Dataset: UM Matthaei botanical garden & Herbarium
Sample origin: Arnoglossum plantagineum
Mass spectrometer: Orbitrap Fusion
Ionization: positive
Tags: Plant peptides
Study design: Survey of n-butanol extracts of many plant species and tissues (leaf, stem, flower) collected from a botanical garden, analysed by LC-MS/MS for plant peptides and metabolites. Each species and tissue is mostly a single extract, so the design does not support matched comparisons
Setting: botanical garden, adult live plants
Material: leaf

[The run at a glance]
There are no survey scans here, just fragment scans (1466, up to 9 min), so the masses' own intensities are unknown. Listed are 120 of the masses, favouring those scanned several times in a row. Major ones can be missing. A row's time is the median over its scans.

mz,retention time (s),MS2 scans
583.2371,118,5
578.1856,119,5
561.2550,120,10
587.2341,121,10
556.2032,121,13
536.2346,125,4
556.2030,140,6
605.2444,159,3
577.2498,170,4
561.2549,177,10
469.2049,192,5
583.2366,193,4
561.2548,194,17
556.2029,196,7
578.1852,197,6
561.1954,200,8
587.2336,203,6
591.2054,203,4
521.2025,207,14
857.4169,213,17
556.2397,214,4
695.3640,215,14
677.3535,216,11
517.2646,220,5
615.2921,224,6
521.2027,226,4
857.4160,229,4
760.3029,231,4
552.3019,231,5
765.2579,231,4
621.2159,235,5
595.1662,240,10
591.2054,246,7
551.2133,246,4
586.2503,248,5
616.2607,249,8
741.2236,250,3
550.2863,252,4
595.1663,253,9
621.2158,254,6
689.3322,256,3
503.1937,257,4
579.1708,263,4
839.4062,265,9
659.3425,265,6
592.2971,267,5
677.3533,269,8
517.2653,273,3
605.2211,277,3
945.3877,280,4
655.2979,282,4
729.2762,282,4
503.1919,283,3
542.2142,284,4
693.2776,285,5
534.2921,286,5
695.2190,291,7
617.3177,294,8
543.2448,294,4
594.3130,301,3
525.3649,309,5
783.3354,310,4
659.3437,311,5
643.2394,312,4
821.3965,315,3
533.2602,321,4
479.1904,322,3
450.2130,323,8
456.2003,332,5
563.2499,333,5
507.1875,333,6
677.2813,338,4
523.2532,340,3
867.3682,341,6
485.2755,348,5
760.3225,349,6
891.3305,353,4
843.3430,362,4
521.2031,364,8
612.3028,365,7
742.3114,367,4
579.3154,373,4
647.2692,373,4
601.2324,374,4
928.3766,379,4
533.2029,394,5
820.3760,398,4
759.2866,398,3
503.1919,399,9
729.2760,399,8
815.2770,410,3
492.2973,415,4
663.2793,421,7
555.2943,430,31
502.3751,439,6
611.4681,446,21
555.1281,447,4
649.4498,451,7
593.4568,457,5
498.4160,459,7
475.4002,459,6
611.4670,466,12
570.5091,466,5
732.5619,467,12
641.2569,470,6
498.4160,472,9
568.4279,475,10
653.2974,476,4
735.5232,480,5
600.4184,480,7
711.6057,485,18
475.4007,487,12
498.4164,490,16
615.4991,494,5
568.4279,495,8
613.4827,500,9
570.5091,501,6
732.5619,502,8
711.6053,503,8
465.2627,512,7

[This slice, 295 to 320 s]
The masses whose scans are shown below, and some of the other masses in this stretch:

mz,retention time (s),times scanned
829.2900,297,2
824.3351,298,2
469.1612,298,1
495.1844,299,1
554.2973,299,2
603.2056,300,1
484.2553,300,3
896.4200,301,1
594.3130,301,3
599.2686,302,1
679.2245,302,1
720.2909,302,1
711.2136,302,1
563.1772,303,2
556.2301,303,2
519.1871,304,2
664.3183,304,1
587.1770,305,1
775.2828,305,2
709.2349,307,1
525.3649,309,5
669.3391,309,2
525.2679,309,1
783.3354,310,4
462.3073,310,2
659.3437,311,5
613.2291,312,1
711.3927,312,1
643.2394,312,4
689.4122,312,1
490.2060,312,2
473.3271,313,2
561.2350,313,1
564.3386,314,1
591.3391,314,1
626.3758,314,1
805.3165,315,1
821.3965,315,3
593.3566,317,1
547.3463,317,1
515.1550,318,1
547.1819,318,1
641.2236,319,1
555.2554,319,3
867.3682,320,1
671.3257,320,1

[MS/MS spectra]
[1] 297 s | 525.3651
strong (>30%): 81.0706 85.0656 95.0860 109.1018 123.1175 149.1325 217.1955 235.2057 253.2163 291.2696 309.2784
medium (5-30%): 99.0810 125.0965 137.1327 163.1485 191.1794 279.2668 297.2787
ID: Ion formula probably C30H50N2NaO4+. This ion alone may not settle the call. (p = 0.56).
Peak formulas, by exact mass:
81.0706 C6H9+
85.0656 C5H9O+
95.0860 C7H11+
99.0810 C6H11O+
109.1018 C8H13+
123.1175 C9H15+
125.0965 C8H13O+
137.1327 C10H17+
149.1325 C11H17+
163.1485 C12H19+
191.1794 C14H23+
217.1955 C16H25+
235.2057 C16H27O+
253.2163 C16H29O2+
279.2668 C17H36NaO+
291.2696 C20H35O+
297.2787 C19H37O2+

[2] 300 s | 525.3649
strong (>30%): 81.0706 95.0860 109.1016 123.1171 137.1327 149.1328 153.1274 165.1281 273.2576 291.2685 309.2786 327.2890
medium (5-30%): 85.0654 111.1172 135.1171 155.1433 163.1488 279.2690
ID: Small ions: 165.1281 C11H17O+, 163.1488 C12H19+, 155.1433 C10H19O+, 149.1328 C11H17+, 137.1327 C10H17+, 135.1171 C10H15+, 123.1171 C9H15+, 111.1172 C8H15+, 109.1016 C8H13+, 95.0860 C7H11+, 85.0654 C5H9O+, 81.0706 C6H9+. Ranked ion formulas (unconfirmed): C27H49N4O6+, score 0.19.

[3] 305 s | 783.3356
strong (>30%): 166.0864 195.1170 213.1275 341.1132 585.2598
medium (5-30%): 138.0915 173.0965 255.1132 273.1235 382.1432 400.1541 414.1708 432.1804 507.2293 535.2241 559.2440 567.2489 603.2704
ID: Neutral losses: C6H12O6 to 603.2704. Small ions: 138.0915 C8H12NO+.

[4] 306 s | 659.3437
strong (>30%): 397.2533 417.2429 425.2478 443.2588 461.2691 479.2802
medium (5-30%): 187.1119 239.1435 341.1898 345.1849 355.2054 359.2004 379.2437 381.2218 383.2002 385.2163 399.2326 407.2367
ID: Neutral losses: C6H12O6 to 479.2802. Ranked ion formulas (unconfirmed): C37H47N4O7+, score 0.15.

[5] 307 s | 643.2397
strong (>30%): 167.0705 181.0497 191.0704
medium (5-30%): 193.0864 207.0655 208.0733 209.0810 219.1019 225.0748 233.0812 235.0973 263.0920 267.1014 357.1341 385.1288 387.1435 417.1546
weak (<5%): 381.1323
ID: [M+H]+, C33H38O13, COc1cc(C(=O)C(CO)Oc2c(OC)cc(C3OCC4C(c5cc(OC)c(O)c(OC)c5)OCC34)cc2OC)cc(OC)c1O, HDPP-syringaresinol [level 2].
Peak formulas, by exact mass:
167.0705 C9H11O3+
181.0497 C9H9O4+
191.0704 C11H11O3+
193.0864 C11H13O3+
207.0655 C11H11O4+
209.0810 C11H13O4+
219.1019 C13H15O3+
225.0748 C11H13O5+
233.0812 C13H13O4+
235.0973 C13H15O4+
263.0920 C14H15O5+
267.1014 C17H15O3+
357.1341 C20H21O6+
385.1288 C21H21O7+
417.1546 C22H25O8+

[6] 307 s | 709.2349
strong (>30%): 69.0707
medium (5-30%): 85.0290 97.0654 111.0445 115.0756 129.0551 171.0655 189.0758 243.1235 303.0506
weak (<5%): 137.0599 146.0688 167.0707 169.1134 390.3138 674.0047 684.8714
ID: C33H41O17+; most likely C33H40O17 as [M+H]+. No structure assigned. This scan alone may not settle the call. (p = 0.70).
Peak formulas, by exact mass:
69.0707 C5H9+
85.0290 C4H5O2+
97.0654 C6H9O+
111.0445 C6H7O2+
115.0756 C6H11O2+
129.0551 C6H9O3+
167.0707 C9H11O3+
171.0655 C8H11O4+
189.0758 C8H13O5+
243.1235 C12H19O5+
303.0506 C15H11O7+

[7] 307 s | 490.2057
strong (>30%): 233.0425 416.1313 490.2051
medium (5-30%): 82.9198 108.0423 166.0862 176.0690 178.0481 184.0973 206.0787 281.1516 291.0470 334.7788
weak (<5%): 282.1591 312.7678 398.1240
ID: Ion formula probably C23H33NNaO9+. This ion alone may not settle the call. (p = 0.62).
Peak formulas, by exact mass:
108.0423 C4H7NNaO+
166.0862 C9H12NO2+
176.0690 C8H11NNaO2+
178.0481 C7H9NNaO3+
184.0973 C9H14NO3+
206.0787 C9H13NNaO3+
233.0425 C10H10NaO5+
281.1516 C17H22NaO2+
291.0470 C12H12NaO7+ (loss of C11H21NO2)
416.1313 C19H23NNaO8+ (loss of C4H10O)
490.2051 precursor

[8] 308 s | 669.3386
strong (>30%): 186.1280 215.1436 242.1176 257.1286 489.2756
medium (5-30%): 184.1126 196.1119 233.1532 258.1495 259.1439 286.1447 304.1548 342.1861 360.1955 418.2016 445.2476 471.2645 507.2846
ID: Neutral losses: C6H10O5 to 507.2846, C6H12O6 to 489.2756. Ranked ion formulas (unconfirmed): C36H49N2O10+, score 0.10.

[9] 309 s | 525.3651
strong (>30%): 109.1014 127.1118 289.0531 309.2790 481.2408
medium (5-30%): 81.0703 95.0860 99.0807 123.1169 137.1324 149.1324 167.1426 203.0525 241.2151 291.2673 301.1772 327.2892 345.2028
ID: Ion formula probably C30H50N2NaO4+. This ion alone may not settle the call. (p = 0.66).
Peak formulas, by exact mass:
81.0703 C6H9+
95.0860 C7H11+
99.0807 C6H11O+
109.1014 C8H13+
123.1169 C9H15+
127.1118 C8H15O+
137.1324 C10H17+
149.1324 C11H17+
167.1426 C11H19O+
301.1772 C17H26NaO3+
309.2790 C20H37O2+
327.2892 C20H39O3+ (loss of C10H11N2NaO)
345.2028 C19H30NaO4+ (loss of C11H20N2)

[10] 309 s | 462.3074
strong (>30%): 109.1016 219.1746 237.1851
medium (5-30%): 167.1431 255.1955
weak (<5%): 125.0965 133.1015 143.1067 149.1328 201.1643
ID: C23H44NO8+; most likely C23H40O8 as [M+NH4]+. No structure assigned. This scan alone may not settle the call. (p = 0.87).
Peak formulas, by exact mass:
109.1016 C8H13+
133.1015 C10H13+
143.1067 C8H15O2+
149.1328 C11H17+
167.1431 C11H19O+
219.1746 C15H23O+
237.1851 C15H25O2+
255.1955 C15H27O3+

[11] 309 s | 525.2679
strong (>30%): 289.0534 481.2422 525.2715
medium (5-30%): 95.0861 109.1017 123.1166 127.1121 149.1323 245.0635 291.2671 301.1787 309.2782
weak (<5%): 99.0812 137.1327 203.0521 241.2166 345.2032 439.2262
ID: Small ions: 149.1323 C11H17+, 137.1327 C10H17+, 127.1121 C8H15O+, 123.1166 C9H15+, 109.1017 C8H13+, 99.0812 C6H11O+, 95.0861 C7H11+.

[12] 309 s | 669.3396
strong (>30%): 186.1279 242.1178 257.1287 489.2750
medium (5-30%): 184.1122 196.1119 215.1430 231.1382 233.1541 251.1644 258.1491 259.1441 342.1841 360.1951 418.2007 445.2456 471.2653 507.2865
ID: Ion formula probably C42H45N4O4+. This scan alone may not settle the call. (p = 0.57).
Peak formulas, by exact mass:
184.1122 C13H14N+
186.1279 C13H16N+
196.1119 C14H14N+
215.1430 C15H19O+
231.1382 C15H19O2+
233.1541 C15H21O2+
242.1178 C15H16NO2+
251.1644 C15H23O3+
257.1287 C15H17N2O2+
258.1491 C16H20NO2+
259.1441 C15H19N2O2+
360.1951 C24H26NO2+
418.2007 C26H28NO4+
471.2653 C30H35N2O3+ (loss of C12H10N2O)
489.2750 C30H37N2O4+ (loss of C12H8N2)
507.2865 C33H37N3O2+•

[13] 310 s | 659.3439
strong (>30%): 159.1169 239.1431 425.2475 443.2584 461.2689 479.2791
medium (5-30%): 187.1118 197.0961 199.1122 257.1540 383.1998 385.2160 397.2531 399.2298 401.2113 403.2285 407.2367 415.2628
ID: Neutral losses: C6H12O6 to 479.2791. Small ions: 159.1169 C12H15+. Ranked ion formulas (unconfirmed): C40H48N2NaO5+, score 0.16.

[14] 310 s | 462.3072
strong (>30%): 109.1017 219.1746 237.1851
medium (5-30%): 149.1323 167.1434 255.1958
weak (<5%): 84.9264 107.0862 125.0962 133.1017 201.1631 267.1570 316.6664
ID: C23H44NO8+; most likely C23H40O8 as [M+NH4]+. No structure assigned. This scan alone may not settle the call. (p = 0.86).
Peak formulas, by exact mass:
109.1017 C8H13+
133.1017 C10H13+
149.1323 C11H17+
167.1434 C11H19O+
219.1746 C15H23O+
237.1851 C15H25O2+
255.1958 C15H27O3+

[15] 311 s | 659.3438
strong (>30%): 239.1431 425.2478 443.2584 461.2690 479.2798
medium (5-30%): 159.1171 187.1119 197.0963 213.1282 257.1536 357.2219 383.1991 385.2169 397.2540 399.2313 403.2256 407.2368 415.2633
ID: Neutral losses: C6H12O6 to 479.2798. Small ions: 159.1171 C12H15+. Ranked ion formulas (unconfirmed): C40H48N2NaO5+, score 0.16.

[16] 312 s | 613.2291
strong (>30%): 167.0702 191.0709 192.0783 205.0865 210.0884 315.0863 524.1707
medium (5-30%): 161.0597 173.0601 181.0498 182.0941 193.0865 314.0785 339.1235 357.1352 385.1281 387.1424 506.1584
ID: C32H37O12+; most likely C32H36O12 as [M+H]+. No structure assigned. (p = 0.80). Likely class: Furanoid lignans. This scan alone may not settle the call.
Peak formulas, by exact mass:
161.0597 C10H9O2+
167.0702 C9H11O3+
173.0601 C11H9O2+
181.0498 C9H9O4+
182.0941 C10H14O3+•
191.0709 C11H11O3+
192.0783 C11H12O3+•
193.0865 C11H13O3+
205.0865 C12H13O3+
210.0884 C11H14O4+•
314.0785 C17H14O6+•
315.0863 C17H15O6+
339.1235 C20H19O5+
357.1352 C20H21O6+
385.1281 C21H21O7+
387.1424 C21H23O7+
506.1584 C28H26O9+•
524.1707 C28H28O10+•

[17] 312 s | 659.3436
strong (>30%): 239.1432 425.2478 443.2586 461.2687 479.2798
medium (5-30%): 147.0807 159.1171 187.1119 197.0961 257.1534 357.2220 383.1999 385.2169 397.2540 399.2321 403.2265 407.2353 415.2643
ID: Neutral losses: C6H12O6 to 479.2798. Small ions: 159.1171 C12H15+.

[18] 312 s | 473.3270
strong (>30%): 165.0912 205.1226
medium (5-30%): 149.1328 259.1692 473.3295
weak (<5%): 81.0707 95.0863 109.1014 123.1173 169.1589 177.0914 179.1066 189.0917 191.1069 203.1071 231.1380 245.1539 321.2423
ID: The ion is C29H45O5+. (p = 0.94).
Peak formulas, by exact mass:
149.1328 C11H17+
165.0912 C10H13O2+
205.1226 C13H17O2+
245.1539 C16H21O2+
259.1692 C17H23O2+
321.2423 C20H33O3+ (loss of C9H12O2)
473.3295 precursor

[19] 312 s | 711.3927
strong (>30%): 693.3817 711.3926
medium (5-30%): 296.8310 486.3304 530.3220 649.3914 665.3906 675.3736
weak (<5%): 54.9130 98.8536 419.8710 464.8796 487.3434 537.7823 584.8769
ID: Neutral losses: H2O to 693.3817, 2 H2O to 675.3736. Ranked ion formulas (unconfirmed): C35H60NaO13+, score 0.43.

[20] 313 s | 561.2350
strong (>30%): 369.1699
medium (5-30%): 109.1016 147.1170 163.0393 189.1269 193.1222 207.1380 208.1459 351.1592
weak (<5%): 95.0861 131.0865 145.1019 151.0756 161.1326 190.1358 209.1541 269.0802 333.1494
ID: Ion formula probably C29H37O11+. This scan alone may not settle the call. (p = 0.53).
Peak formulas, by exact mass:
109.1016 C8H13+
147.1170 C11H15+
163.0393 C9H7O3+
189.1269 C13H17O+
193.1222 C12H17O2+
207.1380 C13H19O2+
208.1459 C13H20O2+•
351.1592 C22H23O4+
369.1699 C22H25O5+ (loss of C7H12O6)

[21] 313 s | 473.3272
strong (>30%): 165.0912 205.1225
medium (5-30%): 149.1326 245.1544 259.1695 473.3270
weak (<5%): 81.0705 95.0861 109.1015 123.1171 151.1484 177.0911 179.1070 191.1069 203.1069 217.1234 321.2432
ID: The ion is C29H45O5+. (p = 0.94).
Peak formulas, by exact mass:
109.1015 C8H13+
149.1326 C11H17+
165.0912 C10H13O2+
191.1069 C12H15O2+
205.1225 C13H17O2+
245.1544 C16H21O2+
259.1695 C17H23O2+
321.2432 C20H33O3+ (loss of C9H12O2)
473.3270 precursor

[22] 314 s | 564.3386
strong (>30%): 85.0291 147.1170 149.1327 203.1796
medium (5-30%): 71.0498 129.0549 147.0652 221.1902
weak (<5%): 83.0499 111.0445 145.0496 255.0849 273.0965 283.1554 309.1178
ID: C27H50NO11+; most likely C27H46O11 as [M+NH4]+. No structure assigned. (p = 0.99).
Peak formulas, by exact mass:
71.0498 C4H7O+
85.0291 C4H5O2+
129.0549 C6H9O3+
147.0652 C6H11O4+
147.1170 C11H15+
149.1327 C11H17+
203.1796 C15H23+
221.1902 C15H25O+
309.1178 C12H21O9+

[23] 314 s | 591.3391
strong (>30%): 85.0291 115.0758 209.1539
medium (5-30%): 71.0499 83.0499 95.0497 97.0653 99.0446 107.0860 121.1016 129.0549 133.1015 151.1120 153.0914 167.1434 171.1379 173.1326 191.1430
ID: Small ions: 173.1326 C13H17+, 167.1434 C11H19O+, 151.1120 C10H15O+, 133.1015 C10H13+, 129.0549 C6H9O3+, 121.1016 C9H13+, 115.0758 C6H11O2+, 107.0860 C8H11+, 99.0446 C5H7O2+, 97.0653 C6H9O+, 95.0497 C6H7O+, 85.0291 C4H5O2+, 83.0499 C5H7O+, 71.0499 C4H7O+. Ranked ion formulas (unconfirmed): C29H51O12+, score 0.32.

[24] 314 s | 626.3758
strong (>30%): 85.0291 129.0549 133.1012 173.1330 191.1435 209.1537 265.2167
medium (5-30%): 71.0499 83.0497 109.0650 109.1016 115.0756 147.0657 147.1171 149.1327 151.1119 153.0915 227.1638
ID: Ion formula probably C29H56NO13+. This ion alone may not settle the call. (p = 0.68).
Peak formulas, by exact mass:
71.0499 C4H7O+
83.0497 C5H7O+
85.0291 C4H5O2+
109.0650 C7H9O+
109.1016 C8H13+
115.0756 C6H11O2+
129.0549 C6H9O3+
133.1012 C10H13+
147.0657 C6H11O4+
147.1171 C11H15+
149.1327 C11H17+
151.1119 C10H15O+
153.0915 C9H13O2+
173.1330 C13H17+
191.1435 C13H19O+
209.1537 C13H21O2+
227.1638 C13H23O3+
265.2167 C17H29O2+

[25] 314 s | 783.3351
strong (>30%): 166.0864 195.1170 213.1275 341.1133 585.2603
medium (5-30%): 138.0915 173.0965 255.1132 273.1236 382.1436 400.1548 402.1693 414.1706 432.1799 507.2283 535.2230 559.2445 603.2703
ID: Neutral losses: C6H12O6 to 603.2703. Small ions: 138.0915 C8H12NO+.

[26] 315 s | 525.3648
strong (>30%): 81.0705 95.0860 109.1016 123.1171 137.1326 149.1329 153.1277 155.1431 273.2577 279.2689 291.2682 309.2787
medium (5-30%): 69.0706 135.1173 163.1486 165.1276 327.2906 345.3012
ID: Neutral losses: C6H12O6 to 345.3012. Small ions: 165.1276 C11H17O+, 163.1486 C12H19+, 153.1277 C10H17O+, 149.1329 C11H17+, 137.1326 C10H17+, 135.1173 C10H15+, 123.1171 C9H15+, 109.1016 C8H13+, 95.0860 C7H11+, 81.0705 C6H9+, 69.0706 C5H9+. Ranked ion formulas (unconfirmed): C27H49N4O6+, score 0.21.

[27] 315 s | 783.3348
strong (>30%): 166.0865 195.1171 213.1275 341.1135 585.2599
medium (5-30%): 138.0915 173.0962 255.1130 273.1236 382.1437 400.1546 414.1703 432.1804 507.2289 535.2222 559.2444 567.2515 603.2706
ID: Neutral losses: C6H12O6 to 603.2706. Small ions: 138.0915 C8H12NO+.

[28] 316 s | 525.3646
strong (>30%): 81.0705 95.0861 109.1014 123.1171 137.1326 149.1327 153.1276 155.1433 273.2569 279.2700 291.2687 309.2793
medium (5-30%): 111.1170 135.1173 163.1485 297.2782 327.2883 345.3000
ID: Neutral losses: C6H12O6 to 345.3000. Small ions: 163.1485 C12H19+, 155.1433 C10H19O+, 153.1276 C10H17O+, 149.1327 C11H17+, 137.1326 C10H17+, 135.1173 C10H15+, 123.1171 C9H15+, 111.1170 C8H15+, 109.1014 C8H13+, 95.0861 C7H11+, 81.0705 C6H9+. Ranked ion formulas (unconfirmed): C27H49N4O6+, score 0.17.

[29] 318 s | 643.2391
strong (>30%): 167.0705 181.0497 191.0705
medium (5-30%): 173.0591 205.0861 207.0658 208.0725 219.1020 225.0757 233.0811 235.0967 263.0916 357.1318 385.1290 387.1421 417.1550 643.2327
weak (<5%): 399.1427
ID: Formula C33H38O13, ion [M+H]+. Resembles HDPP-syringaresinol (COc1cc(C(=O)C(CO)Oc2c(OC)cc(C3OCC4C(c5cc(OC)c(O)c(OC)c5)OCC34)cc2OC)cc(OC)c1O) but not peak for peak; possibly an isomer.
Peak formulas, by exact mass:
167.0705 C9H11O3+
173.0591 C11H9O2+
181.0497 C9H9O4+
191.0705 C11H11O3+
205.0861 C12H13O3+
207.0658 C11H11O4+
219.1020 C13H15O3+
225.0757 C11H13O5+
233.0811 C13H13O4+
235.0967 C13H15O4+
263.0916 C14H15O5+
357.1318 C20H21O6+
385.1290 C21H21O7+
399.1427 C22H23O7+
417.1550 C22H25O8+
643.2327 precursor

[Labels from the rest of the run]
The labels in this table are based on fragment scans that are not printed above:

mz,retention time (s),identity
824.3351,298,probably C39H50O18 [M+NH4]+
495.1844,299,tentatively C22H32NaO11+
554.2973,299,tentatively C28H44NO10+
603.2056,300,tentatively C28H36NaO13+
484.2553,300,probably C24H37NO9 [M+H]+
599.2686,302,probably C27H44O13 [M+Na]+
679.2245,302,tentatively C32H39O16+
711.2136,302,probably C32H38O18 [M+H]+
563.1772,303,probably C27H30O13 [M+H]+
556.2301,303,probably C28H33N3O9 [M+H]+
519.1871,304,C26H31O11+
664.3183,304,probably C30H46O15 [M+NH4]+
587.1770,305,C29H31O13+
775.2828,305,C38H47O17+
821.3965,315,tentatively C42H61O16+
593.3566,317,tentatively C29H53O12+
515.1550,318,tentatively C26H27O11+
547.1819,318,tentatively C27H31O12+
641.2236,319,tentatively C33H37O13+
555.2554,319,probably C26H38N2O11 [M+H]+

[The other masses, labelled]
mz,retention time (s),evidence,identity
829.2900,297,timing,probably [M+Na]+ of the molecule that gives 824.3351 (C39H50O18)
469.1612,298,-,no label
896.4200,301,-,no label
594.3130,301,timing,probably [M+NH4]+ of the molecule that gives 599.2686 (C27H44O13)
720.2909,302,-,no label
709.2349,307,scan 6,probably C33H40O17 [M+H]+
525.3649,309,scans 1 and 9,tentatively C30H50N2NaO4+
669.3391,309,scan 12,tentatively C42H45N4O4+
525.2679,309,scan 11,no label
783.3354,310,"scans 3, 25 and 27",no label
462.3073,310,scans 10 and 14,probably C23H40O8 [M+NH4]+
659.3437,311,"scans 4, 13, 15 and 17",no label
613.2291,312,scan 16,probably C32H36O12 [M+H]+
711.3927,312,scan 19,no label
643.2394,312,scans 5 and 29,"putatively HDPP-syringaresinol, C33H38O13 [M+H]+"
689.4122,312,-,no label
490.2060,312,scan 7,tentatively C23H33NNaO9+
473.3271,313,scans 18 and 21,C29H45O5+
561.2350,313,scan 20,tentatively C29H37O11+
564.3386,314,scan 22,probably C27H46O11 [M+NH4]+
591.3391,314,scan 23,no label
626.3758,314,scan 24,tentatively C29H56NO13+
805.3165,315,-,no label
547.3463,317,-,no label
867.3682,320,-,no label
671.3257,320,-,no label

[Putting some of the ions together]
- At 298 s, 2 masses probably come from one molecule, C39H50O18: 824.3351 [M+NH4]+ and 829.2900 [M+Na]+.
- At 302 s, 2 masses probably come from one molecule, C27H44O13: 599.2686 [M+Na]+ and 594.3130 [M+NH4]+.